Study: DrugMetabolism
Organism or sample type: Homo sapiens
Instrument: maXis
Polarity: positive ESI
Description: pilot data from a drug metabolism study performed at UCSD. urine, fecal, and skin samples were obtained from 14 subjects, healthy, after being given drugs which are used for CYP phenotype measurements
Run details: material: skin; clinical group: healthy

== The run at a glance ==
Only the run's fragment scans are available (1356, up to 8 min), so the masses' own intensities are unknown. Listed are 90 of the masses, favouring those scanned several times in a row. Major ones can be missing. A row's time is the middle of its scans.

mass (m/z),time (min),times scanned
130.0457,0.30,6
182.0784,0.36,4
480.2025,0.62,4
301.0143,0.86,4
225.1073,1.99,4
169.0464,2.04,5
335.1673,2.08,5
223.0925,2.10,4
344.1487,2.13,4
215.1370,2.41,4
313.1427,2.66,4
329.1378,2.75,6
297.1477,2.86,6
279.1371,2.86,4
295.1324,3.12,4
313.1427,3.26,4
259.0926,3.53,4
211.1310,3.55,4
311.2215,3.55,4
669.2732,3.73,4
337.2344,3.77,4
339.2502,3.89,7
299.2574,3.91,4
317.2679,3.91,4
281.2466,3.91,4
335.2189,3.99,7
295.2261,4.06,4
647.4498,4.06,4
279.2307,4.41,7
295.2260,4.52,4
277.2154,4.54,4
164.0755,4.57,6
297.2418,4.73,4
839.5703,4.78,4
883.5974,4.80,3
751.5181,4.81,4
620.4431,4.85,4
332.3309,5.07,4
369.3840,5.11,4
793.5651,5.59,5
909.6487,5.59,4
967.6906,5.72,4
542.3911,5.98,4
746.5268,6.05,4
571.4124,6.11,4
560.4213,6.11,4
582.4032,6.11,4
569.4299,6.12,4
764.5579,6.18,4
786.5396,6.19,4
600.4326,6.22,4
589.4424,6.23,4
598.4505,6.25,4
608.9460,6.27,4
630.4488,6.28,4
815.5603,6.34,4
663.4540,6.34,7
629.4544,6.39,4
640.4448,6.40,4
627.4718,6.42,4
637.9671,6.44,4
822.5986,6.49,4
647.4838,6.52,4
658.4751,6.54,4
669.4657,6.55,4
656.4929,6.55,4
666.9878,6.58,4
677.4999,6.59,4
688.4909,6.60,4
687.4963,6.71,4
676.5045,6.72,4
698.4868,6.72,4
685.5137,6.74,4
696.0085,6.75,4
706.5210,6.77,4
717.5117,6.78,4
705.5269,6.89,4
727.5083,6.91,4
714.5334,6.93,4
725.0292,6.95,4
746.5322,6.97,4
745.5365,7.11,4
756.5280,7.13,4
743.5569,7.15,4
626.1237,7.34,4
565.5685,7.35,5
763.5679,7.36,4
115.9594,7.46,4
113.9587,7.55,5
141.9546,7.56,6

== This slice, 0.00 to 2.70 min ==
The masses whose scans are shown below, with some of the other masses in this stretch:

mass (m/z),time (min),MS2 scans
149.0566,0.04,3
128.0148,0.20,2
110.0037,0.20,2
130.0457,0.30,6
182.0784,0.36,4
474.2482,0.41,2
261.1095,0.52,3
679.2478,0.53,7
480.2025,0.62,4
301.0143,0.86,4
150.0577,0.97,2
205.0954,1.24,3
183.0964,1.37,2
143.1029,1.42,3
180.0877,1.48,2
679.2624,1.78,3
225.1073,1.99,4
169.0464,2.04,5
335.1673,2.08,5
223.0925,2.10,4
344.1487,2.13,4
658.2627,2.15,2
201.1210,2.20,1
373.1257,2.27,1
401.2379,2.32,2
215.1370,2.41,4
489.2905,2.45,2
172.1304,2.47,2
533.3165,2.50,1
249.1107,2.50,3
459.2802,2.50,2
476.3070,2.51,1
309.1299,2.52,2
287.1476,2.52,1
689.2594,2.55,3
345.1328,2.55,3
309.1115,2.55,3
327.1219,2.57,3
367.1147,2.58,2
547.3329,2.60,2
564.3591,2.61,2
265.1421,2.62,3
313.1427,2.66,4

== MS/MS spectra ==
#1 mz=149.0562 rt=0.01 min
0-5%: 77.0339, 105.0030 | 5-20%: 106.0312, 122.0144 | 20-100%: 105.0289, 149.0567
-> C7H10NaO2+; most likely C7H10O2 as [M+Na]+. No structure assigned. A better scan would help confirm this.
Peaks:
149.0567 = C7H10NaO2+ precursor
105.0289 = C5H6NaO+ (loss of C2H4O)

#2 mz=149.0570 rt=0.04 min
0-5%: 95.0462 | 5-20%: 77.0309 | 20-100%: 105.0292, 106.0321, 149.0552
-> C7H10NaO2+; most likely C7H10O2 as [M+Na]+. No structure assigned. A better scan would help confirm this.
Peaks:
149.0552 = C7H10NaO2+ precursor
105.0292 = C5H6NaO+ (loss of C2H4O)

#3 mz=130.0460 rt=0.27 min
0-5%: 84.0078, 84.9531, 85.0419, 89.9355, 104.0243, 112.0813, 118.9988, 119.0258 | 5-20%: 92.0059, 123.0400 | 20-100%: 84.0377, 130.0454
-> Best ion formula, uncertain: C3H9NNaO3+. A better scan would help confirm this.

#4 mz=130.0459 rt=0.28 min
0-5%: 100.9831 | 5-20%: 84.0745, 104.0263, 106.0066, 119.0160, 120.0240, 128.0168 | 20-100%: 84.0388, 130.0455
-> Best ion formula, uncertain: C3H9NNaO3+. A better scan would help confirm this.

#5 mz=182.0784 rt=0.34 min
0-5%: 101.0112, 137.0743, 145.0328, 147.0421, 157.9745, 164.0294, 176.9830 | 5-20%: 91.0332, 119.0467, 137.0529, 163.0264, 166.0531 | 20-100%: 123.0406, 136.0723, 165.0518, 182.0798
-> Best ion formula, uncertain: C7H13NNaO3+. A better scan would help confirm this.
Peaks:
182.0798 = C7H13NNaO3+ precursor
165.0518 = C7H10NaO3+ (loss of NH3)
136.0723 = C6H11NNaO+ (loss of CH2O2)
123.0406 = C5H8NaO2+ (loss of C2H5NO)
119.0467 = C6H8NaO+ (loss of CH5NO2)

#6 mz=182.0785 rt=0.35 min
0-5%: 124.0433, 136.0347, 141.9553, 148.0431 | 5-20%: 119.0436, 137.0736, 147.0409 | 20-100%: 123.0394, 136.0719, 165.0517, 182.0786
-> Best ion formula, uncertain: C7H13NNaO3+. A better scan would help confirm this.
Peaks:
182.0786 = C7H13NNaO3+ precursor
165.0517 = C7H10NaO3+ (loss of NH3)
136.0719 = C6H11NNaO+ (loss of CH2O2)
123.0394 = C5H8NaO2+ (loss of C2H5NO)

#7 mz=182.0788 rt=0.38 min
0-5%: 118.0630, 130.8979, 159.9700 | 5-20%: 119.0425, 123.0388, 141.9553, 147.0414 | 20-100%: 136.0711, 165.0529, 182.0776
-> Best ion formula, uncertain: C7H13NNaO3+. A better scan would help confirm this.
Peaks:
182.0776 = C7H13NNaO3+ precursor
165.0529 = C7H10NaO3+ (loss of NH3)
136.0711 = C6H11NNaO+ (loss of CH2O2)

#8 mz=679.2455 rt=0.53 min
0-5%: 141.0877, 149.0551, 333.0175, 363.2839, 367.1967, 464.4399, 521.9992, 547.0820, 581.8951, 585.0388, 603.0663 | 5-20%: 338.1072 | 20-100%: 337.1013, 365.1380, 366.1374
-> No formula scored well. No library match.

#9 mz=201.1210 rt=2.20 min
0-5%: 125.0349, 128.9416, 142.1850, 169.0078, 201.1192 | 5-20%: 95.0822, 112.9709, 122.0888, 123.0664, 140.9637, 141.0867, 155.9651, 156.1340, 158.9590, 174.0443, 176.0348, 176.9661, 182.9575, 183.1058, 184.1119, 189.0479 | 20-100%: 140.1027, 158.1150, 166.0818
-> Composition C9H17N2O3+; not identified further. A better scan would help confirm this. Much of the strong signal is not assigned to this ion.

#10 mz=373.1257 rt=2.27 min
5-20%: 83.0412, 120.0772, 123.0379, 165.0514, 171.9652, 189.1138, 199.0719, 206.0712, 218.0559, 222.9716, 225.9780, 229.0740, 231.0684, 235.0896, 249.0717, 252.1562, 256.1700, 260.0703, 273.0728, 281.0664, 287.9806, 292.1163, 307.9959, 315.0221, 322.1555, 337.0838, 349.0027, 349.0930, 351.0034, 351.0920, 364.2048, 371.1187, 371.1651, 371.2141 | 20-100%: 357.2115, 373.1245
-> Best ion formula, uncertain: C18H22NaO7+. Another ion of the same compound would help confirm this.

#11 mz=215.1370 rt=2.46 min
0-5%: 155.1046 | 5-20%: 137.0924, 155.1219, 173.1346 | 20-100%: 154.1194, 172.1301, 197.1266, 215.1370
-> Composition C10H19N2O3+; not identified further. A better scan would help confirm this. Much of the strong signal is not assigned to this ion.

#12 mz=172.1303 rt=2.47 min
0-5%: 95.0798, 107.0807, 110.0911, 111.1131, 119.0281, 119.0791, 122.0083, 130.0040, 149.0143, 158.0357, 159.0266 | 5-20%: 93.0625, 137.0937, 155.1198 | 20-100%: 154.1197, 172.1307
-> Neutral losses: H2O to 154.1197, H2O + NH3 to 137.0937. No formula scored well. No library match.

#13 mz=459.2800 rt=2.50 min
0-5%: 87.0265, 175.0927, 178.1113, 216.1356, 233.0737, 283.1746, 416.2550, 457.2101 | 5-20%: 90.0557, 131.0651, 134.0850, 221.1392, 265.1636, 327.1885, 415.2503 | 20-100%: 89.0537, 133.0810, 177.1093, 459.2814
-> Composition C20H43O11+; not identified further. A better scan would help confirm this. Much of the strong signal is not assigned to this ion.

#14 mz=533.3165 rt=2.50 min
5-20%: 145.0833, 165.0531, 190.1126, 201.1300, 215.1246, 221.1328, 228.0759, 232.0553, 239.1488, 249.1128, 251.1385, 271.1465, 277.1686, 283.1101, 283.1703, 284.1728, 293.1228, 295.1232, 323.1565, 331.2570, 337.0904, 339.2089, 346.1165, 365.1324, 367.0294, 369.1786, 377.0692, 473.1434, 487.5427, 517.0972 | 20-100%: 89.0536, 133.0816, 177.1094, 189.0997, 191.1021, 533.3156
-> Composition C23H49O13+; not identified further. A better scan would help confirm this. Much of the strong signal is not assigned to this ion.

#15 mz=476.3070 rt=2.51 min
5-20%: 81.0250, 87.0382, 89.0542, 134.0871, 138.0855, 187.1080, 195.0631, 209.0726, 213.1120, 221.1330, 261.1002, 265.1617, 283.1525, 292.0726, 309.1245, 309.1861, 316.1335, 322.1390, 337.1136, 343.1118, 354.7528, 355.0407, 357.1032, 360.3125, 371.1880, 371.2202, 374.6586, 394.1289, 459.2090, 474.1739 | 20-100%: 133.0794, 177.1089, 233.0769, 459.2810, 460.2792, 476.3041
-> Best ion formula, uncertain: C20H46NO11+. A better scan would help confirm this.

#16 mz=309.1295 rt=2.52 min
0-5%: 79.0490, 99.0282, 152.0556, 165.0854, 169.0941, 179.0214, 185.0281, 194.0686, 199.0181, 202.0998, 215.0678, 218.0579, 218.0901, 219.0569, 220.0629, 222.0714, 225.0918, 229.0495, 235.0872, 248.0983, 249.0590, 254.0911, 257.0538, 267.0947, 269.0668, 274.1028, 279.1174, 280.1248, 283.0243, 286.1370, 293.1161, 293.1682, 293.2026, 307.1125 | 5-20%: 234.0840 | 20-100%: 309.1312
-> C14H22NaO6+; most likely C14H22O6 as [M+Na]+. No structure assigned. A better scan would help confirm this.
Peaks:
309.1312 = C14H22NaO6+ precursor
279.1174 = C13H20NaO5+ (loss of CH2O)
Chance of each structure for C14H22O6 [M+Na]+:
COc1cc(CCCO)cc(OC)c1OC(CO)CO: 39%
something else: 61%

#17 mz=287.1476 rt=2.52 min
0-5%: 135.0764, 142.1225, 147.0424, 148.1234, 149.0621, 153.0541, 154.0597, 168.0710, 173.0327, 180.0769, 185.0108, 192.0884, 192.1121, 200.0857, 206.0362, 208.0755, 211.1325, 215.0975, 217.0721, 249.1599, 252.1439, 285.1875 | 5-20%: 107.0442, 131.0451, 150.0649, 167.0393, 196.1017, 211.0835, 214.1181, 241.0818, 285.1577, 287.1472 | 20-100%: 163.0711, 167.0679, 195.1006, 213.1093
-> Elutes with scan 16, and the two masses fit one molecule, C14H22O6, as [M+Na]+ there and [M+H]+ here. Tentatively COc1cc(CCCO)cc(OC)c1OC(CO)CO (C14H22O6, [M+H]+). A better scan would help confirm this.
Peaks:
287.1472 = C14H23O6+ precursor
213.1093 = C11H17O4+ (loss of C3H6O2)
211.1325 = C12H19O3+ (loss of C2H4O3)
195.1006 = C11H15O3+ (loss of C3H8O3)
167.0679 = C9H11O3+
147.0424 = C9H7O2+
Chance of each structure for C14H22O6 [M+H]+:
COc1cc(CCCO)cc(OC)c1OC(CO)CO: 61%
something else: 39%

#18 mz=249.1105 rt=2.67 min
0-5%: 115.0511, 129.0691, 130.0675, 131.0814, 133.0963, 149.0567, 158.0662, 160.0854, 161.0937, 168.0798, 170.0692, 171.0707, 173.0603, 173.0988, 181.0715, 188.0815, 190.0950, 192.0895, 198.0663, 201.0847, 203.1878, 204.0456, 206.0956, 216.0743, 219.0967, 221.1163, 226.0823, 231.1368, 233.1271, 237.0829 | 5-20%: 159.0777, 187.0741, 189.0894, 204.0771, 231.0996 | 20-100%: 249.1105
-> Best ion formula, uncertain: C14H17O4+.

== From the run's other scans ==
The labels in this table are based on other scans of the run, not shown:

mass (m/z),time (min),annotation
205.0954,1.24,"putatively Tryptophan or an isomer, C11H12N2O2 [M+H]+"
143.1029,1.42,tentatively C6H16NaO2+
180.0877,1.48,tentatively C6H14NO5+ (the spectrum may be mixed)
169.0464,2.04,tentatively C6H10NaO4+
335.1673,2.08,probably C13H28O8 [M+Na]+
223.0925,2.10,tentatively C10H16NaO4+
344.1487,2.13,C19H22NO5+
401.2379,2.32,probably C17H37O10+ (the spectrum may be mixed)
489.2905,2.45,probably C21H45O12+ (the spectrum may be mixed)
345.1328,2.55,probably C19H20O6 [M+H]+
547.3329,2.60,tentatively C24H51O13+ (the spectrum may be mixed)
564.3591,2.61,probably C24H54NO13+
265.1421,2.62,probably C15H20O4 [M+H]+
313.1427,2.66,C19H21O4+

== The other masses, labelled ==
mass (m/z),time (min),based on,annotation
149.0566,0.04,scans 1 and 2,probably C7H10O2 [M+Na]+
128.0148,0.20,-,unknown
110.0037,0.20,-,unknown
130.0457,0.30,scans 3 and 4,tentatively C3H9NNaO3+
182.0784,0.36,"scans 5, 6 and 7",tentatively C7H13NNaO3+
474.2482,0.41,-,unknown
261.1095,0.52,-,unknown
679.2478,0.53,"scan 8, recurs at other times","unknown (perhaps background, or a peak's tail)"
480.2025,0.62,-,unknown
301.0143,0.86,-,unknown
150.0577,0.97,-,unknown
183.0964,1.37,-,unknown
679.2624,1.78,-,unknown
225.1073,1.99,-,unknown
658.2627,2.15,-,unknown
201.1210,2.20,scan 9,probably C9H17N2O3+ (the spectrum may be mixed)
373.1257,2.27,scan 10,tentatively C18H22NaO7+
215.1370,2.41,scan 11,probably C10H19N2O3+ (the spectrum may be mixed)
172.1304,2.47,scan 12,unknown
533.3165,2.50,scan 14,probably C23H49O13+ (the spectrum may be mixed)
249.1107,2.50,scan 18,tentatively C14H17O4+
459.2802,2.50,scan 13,"probably C20H43O11+ (the spectrum may be mixed), in a PEG-type series, so probably a contaminant"
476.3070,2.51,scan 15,tentatively C20H46NO11+
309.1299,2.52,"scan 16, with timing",probably [M+Na]+ of the molecule that gives 287.1476 (tentatively COc1cc(CCCO)cc(OC)c1OC(CO)CO)
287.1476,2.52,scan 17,"tentatively COc1cc(CCCO)cc(OC)c1OC(CO)CO, C14H22O6 [M+H]+"
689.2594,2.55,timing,probably [2M+H]+ of the molecule that gives 345.1328 (C19H20O6)
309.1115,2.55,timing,probably [M+H-2H2O]+ of the molecule that gives 345.1328 (C19H20O6)
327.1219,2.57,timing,probably [M+H-H2O]+ of the molecule that gives 345.1328 (C19H20O6)
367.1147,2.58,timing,probably [M+Na]+ of the molecule that gives 345.1328 (C19H20O6)

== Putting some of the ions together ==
- At 2.52 min, 2 masses probably come from one molecule, tentatively COc1cc(CCCO)cc(OC)c1OC(CO)CO (C14H22O6): 287.1476 [M+H]+ and 309.1299 [M+Na]+.
- At 2.55 min, 5 masses probably come from one molecule, C19H20O6: 345.1328 [M+H]+, 367.1147 [M+Na]+, 327.1219 [M+H-H2O]+, 309.1115 [M+H-2H2O]+ and 689.2594 [2M+H]+.